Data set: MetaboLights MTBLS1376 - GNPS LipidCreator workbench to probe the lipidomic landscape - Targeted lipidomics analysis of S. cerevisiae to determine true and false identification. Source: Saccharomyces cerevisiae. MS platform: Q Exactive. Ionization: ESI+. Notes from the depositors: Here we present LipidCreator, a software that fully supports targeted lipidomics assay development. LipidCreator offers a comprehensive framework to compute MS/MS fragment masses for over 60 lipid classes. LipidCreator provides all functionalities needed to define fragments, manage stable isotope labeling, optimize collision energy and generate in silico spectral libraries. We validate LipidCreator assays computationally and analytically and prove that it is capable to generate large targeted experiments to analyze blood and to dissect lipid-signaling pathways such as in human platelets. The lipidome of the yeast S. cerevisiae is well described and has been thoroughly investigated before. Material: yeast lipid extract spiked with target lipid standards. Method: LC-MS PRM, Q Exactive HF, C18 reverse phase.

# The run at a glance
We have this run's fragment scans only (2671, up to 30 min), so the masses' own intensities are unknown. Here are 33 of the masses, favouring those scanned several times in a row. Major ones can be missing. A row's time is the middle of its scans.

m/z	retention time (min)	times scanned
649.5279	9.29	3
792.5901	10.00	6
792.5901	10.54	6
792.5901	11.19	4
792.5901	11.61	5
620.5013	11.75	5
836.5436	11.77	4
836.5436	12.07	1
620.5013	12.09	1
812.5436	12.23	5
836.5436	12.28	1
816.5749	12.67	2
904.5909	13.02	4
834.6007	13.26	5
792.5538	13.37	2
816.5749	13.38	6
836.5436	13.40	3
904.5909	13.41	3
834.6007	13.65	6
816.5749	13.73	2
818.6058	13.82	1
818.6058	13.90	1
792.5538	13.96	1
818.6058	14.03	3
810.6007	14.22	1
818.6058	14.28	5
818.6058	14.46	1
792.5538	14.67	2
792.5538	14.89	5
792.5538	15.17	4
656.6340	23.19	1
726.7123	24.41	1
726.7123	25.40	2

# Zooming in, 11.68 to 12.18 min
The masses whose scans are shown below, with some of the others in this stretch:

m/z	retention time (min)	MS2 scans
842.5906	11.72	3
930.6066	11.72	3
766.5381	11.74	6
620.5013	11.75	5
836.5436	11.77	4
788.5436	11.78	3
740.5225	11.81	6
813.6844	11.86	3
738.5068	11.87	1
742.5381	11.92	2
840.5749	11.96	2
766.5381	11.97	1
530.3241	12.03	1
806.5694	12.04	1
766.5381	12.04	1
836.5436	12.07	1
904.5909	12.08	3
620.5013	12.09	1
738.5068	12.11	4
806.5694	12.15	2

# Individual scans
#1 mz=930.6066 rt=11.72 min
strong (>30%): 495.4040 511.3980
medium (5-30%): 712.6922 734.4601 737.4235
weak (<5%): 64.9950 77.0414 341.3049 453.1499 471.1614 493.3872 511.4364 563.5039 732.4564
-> Tentatively the lipid PI 40:5 (C49H85O13P, [M+NH4]+). Confidence 0.61.
Fragment ions:
341.3049 C21H41O3+
495.4040 C30H55O5+
734.4601 C37H69NO11P+
737.4235 C36H66O13P+

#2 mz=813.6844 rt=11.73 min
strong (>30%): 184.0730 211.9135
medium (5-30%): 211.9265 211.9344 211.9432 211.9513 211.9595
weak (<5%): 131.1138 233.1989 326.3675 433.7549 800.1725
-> Tentative composition C47H94N2O6P+. Much of the strong signal is not assigned to this ion.

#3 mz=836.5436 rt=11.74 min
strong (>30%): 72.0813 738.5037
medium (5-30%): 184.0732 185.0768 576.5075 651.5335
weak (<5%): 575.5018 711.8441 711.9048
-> Tentative composition C46H79NO10P+.

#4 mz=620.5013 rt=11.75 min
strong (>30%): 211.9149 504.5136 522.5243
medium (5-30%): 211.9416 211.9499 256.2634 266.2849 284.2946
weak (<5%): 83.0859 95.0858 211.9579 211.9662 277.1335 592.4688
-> Tentatively the lipid CerP 34:0;O2 (C34H70NO6P, [M+H]+). Confidence 0.56.
Fragment ions:
256.2634 C16H34NO+
266.2849 C18H36N+
284.2946 C18H38NO+
522.5243 C34H68NO2+ loss of H3PO4

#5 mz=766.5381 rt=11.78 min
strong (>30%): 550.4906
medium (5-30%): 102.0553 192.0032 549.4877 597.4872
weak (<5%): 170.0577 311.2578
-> Tentative composition C43H77NO8P+.

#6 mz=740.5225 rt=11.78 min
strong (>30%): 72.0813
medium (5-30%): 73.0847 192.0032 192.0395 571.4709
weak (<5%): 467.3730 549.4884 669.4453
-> Tentative composition C41H75NO8P+. Confidence 0.58.
Fragment ions:
72.0813 C4H10N+

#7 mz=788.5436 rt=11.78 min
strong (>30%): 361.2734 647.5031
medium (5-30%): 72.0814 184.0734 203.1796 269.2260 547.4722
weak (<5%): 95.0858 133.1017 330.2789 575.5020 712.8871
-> [M+H]+ of PS 36:2, C42H78NO10P. Confidence 0.94.
Fragment ions:
72.0814 C4H10N+
184.0734 C5H15NO4P+
203.1796 C15H23+
269.2260 C20H29+
361.2734 C23H37O3+
547.4722 C35H63O4+
647.5031 C36H72O7P+

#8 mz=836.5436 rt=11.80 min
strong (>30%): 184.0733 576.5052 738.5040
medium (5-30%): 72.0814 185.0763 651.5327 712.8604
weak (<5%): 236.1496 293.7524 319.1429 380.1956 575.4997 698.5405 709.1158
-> Tentative composition C46H79NO10P+.

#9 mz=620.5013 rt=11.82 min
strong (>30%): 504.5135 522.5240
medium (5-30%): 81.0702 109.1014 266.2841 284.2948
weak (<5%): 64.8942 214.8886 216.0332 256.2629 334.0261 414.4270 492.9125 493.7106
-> [M+H]+ of CerP 34:0;O2, C34H70NO6P. Confidence 0.93.
Fragment ions:
81.0702 C6H9+
109.1014 C8H13+
256.2629 C16H34NO+
266.2841 C18H36N+
284.2948 C18H38NO+
522.5240 C34H68NO2+ loss of H3PO4

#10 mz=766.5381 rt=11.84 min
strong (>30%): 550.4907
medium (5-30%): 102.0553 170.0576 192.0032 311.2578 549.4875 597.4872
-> Tentative composition C43H77NO8P+.

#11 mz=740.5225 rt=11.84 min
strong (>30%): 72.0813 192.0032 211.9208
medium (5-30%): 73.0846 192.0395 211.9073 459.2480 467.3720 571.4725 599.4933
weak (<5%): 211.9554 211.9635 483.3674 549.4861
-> Tentative composition C41H75NO8P+. Confidence 0.58.
Fragment ions:
72.0813 C4H10N+
571.4725 C37H63O4+

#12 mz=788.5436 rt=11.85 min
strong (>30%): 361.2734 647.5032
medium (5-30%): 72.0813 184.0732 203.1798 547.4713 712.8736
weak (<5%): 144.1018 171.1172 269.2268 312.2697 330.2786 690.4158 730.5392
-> [M+H]+ of PS 36:2, C42H78NO10P. Confidence 0.93.
Fragment ions:
72.0813 C4H10N+
184.0732 C5H15NO4P+
203.1798 C15H23+
269.2268 C20H29+
361.2734 C23H37O3+
547.4713 C35H63O4+
647.5032 C36H72O7P+

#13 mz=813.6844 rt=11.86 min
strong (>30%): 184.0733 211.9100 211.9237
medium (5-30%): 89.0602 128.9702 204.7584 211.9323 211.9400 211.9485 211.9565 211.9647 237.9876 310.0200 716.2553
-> Lipid: SM 42:2;O2 (C47H93N2O6P, [M+H]+). Sum composition; the individual chains are not resolved.
Fragment ions:
184.0733 C5H15NO4P+

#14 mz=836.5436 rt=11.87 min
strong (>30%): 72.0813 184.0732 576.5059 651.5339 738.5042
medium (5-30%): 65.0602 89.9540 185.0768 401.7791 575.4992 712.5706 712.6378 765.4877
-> PS 40:6, C46H78NO10P, [M+H]+; phosphatidylserine by its class-specific fragments.
Fragment ions:
72.0813 C4H10N+
765.4877 C46H70O7P+

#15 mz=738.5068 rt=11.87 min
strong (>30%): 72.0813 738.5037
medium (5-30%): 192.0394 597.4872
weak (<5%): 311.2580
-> Probably PE 36:5, C41H72NO8P, as [M+H]+. Confidence 0.71.
Fragment ions:
72.0813 C4H10N+
597.4872 C39H65O4+
738.5037 precursor

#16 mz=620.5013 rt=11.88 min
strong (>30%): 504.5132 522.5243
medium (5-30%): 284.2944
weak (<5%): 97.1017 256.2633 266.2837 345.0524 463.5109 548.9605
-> [M+H]+ of CerP 34:0;O2, C34H70NO6P. Confidence 0.94.
Fragment ions:
256.2633 C16H34NO+
284.2944 C18H38NO+
522.5243 C34H68NO2+ loss of H3PO4

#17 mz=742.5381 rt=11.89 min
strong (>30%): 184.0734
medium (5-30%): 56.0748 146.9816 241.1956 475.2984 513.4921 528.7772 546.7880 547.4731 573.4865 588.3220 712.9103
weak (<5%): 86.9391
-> C41H77NO8P+; most likely C41H76NO8P as [M+H]+. No structure assigned. Confidence 0.95. Likely class: Glycerophospholipids.
Fragment ions:
184.0734 C5H15NO4P+
241.1956 C18H25+
547.4731 C35H63O4+

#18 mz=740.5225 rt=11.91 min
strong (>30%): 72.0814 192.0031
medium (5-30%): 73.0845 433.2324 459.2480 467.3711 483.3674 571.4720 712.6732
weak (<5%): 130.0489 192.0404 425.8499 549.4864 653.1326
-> Tentative composition C41H75NO8P+. Confidence 0.58.
Fragment ions:
72.0814 C4H10N+
571.4720 C37H63O4+

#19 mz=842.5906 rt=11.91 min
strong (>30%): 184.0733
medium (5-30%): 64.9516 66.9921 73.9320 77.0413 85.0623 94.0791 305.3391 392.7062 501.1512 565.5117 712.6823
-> Tentative composition C46H85NO10P+. Confidence 0.75.
Fragment ions:
184.0733 C5H15NO4P+

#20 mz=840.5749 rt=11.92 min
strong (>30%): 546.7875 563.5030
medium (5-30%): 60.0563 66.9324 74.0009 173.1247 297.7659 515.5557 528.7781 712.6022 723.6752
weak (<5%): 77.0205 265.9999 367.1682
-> Tentative composition C46H83NO10P+.
Fragment ions:
367.1682 C19H28O5P+
515.5557 C37H71+
563.5030 C36H67O4+

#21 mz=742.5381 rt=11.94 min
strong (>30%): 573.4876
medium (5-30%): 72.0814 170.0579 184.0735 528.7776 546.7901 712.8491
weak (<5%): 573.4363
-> C41H77NO8P+; most likely C41H76NO8P as [M+H]+. No structure assigned. Confidence 0.96. Likely class: Glycerophospholipids.
Fragment ions:
72.0814 C4H10N+
170.0579 C4H13NO4P+
184.0735 C5H15NO4P+
573.4876 C37H65O4+

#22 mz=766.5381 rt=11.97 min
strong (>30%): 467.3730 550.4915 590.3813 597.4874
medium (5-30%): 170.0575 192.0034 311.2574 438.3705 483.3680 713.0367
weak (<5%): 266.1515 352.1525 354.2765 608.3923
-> C43H77NO8P+; most likely C43H76NO8P as [M+H]+. No structure assigned. Confidence 0.96. Likely class: Glycerophospholipids.
Ranked candidates for C43H76NO8P [M+H]+:
0.04 CCC=CCC=CCC=CCC=CCC=CCCCC(=O)OC(COC(=O)CCCCCCCCCCCCCCC)COP(=O)(O)OCCN(C)C
0.03 CCCCCC=CCC=CCC=CCC=CCCCC(=O)OCC(COP(=O)(O)OCCN(C)C)OC(=O)CCCCCCCC=CCCCCCC
0.03 CCC=CCC=CCC=CCC=CCCCCC(=O)OC(COC(=O)CCCCCCCC=CCCCCCCCC)COP(=O)(O)OCCN(C)C
0.90 not listed
Fragment ions:
170.0575 C4H13NO4P+
266.1515 C11H25NO4P+
311.2574 C19H35O3+
352.1525 C14H27NO7P+
354.2765 C17H41NO4P+
438.3705 C23H53NO4P+
467.3730 C28H51O5+
590.3813 C30H57NO8P+

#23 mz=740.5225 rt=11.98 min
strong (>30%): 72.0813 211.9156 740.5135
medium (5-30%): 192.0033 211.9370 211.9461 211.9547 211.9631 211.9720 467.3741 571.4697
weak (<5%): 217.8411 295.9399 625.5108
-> Tentative composition C41H75NO8P+. This scan alone may not settle the call. Much of the strong signal is not assigned to this ion.

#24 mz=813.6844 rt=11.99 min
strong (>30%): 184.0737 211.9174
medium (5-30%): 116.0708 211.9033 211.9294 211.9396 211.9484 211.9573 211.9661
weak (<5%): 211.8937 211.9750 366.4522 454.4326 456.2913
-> Tentative composition C47H94N2O6P+. This scan alone may not settle the call. Much of the strong signal is not assigned to this ion.

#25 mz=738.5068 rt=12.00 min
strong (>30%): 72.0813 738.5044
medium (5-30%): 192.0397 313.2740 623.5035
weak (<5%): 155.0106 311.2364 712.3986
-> Tentatively the lipid PE 36:5 (C41H72NO8P, [M+H]+). Confidence 0.70.
Fragment ions:
72.0813 C4H10N+
155.0106 C3H8O5P+
313.2740 C19H37O3+
623.5035 C37H70NO4P+•
738.5044 precursor

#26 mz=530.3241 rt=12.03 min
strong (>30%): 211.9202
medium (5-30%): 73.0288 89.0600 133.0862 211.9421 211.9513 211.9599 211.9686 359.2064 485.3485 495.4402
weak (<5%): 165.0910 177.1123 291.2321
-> Fragments with one fitting formula: 133.0862 C6H13O3+, 89.0600 C4H9O2+, 73.0288 C3H5O2+.

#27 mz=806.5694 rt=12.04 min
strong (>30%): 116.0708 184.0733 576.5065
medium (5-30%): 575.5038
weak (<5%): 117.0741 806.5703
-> Level 3: PC 38:6 | C46H80NO8P | [M+H]+.
Fragment ions:
116.0708 C5H10NO2+
184.0733 C5H15NO4P+
575.5038 C37H67O4+
806.5703 precursor

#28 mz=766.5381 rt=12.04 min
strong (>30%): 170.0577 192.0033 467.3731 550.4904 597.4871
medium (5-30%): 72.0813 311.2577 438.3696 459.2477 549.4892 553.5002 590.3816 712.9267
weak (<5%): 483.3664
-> C43H77NO8P+; most likely C43H76NO8P as [M+H]+. No structure assigned. Confidence 0.95. Likely class: Glycerophospholipids.
Ranked candidates for C43H76NO8P [M+H]+:
0.04 CCC=CCC=CCC=CCC=CCC=CCCCC(=O)OC(COC(=O)CCCCCCCCCCCCCCC)COP(=O)(O)OCCN(C)C
0.03 CCCCCC=CCC=CCC=CCC=CCCCC(=O)OCC(COP(=O)(O)OCCN(C)C)OC(=O)CCCCCCCC=CCCCCCC
0.03 CCC=CCC=CCC=CCC=CCCCCC(=O)OC(COC(=O)CCCCCCCC=CCCCCCCCC)COP(=O)(O)OCCN(C)C
0.90 not listed
Fragment ions:
72.0813 C4H10N+
170.0577 C4H13NO4P+
311.2577 C19H35O3+
467.3731 C28H51O5+
549.4892 C35H65O4+
590.3816 C30H57NO8P+

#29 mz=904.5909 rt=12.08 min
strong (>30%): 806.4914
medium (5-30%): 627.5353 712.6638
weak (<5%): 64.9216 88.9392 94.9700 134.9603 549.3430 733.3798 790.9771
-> Tentative composition C47H87NO13P+.

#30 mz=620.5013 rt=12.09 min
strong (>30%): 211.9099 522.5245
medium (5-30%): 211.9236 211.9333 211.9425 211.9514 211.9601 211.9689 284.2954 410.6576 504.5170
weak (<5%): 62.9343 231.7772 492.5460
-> Ion formula C34H71NO6P+; adduct and structure open. Much of the strong signal is not assigned to this ion.

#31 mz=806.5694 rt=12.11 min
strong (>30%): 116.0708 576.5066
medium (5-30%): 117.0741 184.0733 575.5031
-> Tentative composition C46H81NO8P+. Confidence 0.76. Likely class: Glycerophospholipids.
Fragment ions:
116.0708 C5H10NO2+
184.0733 C5H15NO4P+
575.5031 C37H67O4+

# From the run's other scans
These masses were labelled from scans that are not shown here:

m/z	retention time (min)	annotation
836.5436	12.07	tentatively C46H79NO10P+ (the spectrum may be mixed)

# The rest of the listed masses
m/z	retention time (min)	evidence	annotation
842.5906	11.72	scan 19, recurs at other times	tentatively C46H85NO10P+ (perhaps background, or a peak's tail)
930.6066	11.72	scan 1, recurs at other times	tentatively PI 40:5, C49H85O13P [M+NH4]+ (perhaps background, or a peak's tail)
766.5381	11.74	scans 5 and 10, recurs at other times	tentatively C43H77NO8P+ (perhaps background, or a peak's tail)
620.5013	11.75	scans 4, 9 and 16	CerP 34:0;O2, C34H70NO6P [M+H]+
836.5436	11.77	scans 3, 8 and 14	PS 40:6, C46H78NO10P [M+H]+
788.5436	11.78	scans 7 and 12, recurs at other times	PS 36:2, C42H78NO10P [M+H]+ (perhaps background, or a peak's tail)
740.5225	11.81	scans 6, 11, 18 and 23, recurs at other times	tentatively C41H75NO8P+ (perhaps background, or a peak's tail)
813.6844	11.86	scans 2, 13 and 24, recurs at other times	SM 42:2;O2, C47H93N2O6P [M+H]+ (perhaps background, or a peak's tail)
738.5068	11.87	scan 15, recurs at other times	likely PE 36:5, C41H72NO8P [M+H]+ (perhaps background, or a peak's tail)
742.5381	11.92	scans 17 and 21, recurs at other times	probably C41H76NO8P [M+H]+ (perhaps background, or a peak's tail)
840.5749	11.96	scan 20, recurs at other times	tentatively C46H83NO10P+ (perhaps background, or a peak's tail)
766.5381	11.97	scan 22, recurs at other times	probably C43H76NO8P [M+H]+ (perhaps background, or a peak's tail)
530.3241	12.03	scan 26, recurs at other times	unlabelled (perhaps background, or a peak's tail)
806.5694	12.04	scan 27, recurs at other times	PC 38:6, C46H80NO8P [M+H]+ (perhaps background, or a peak's tail)
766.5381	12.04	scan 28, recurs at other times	probably C43H76NO8P [M+H]+ (perhaps background, or a peak's tail)
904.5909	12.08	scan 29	tentatively C47H87NO13P+
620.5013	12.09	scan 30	probably C34H71NO6P+ (the spectrum may be mixed)
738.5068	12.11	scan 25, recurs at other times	tentatively PE 36:5, C41H72NO8P [M+H]+ (perhaps background, or a peak's tail)
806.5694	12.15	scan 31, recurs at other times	tentatively C46H81NO8P+ (perhaps background, or a peak's tail)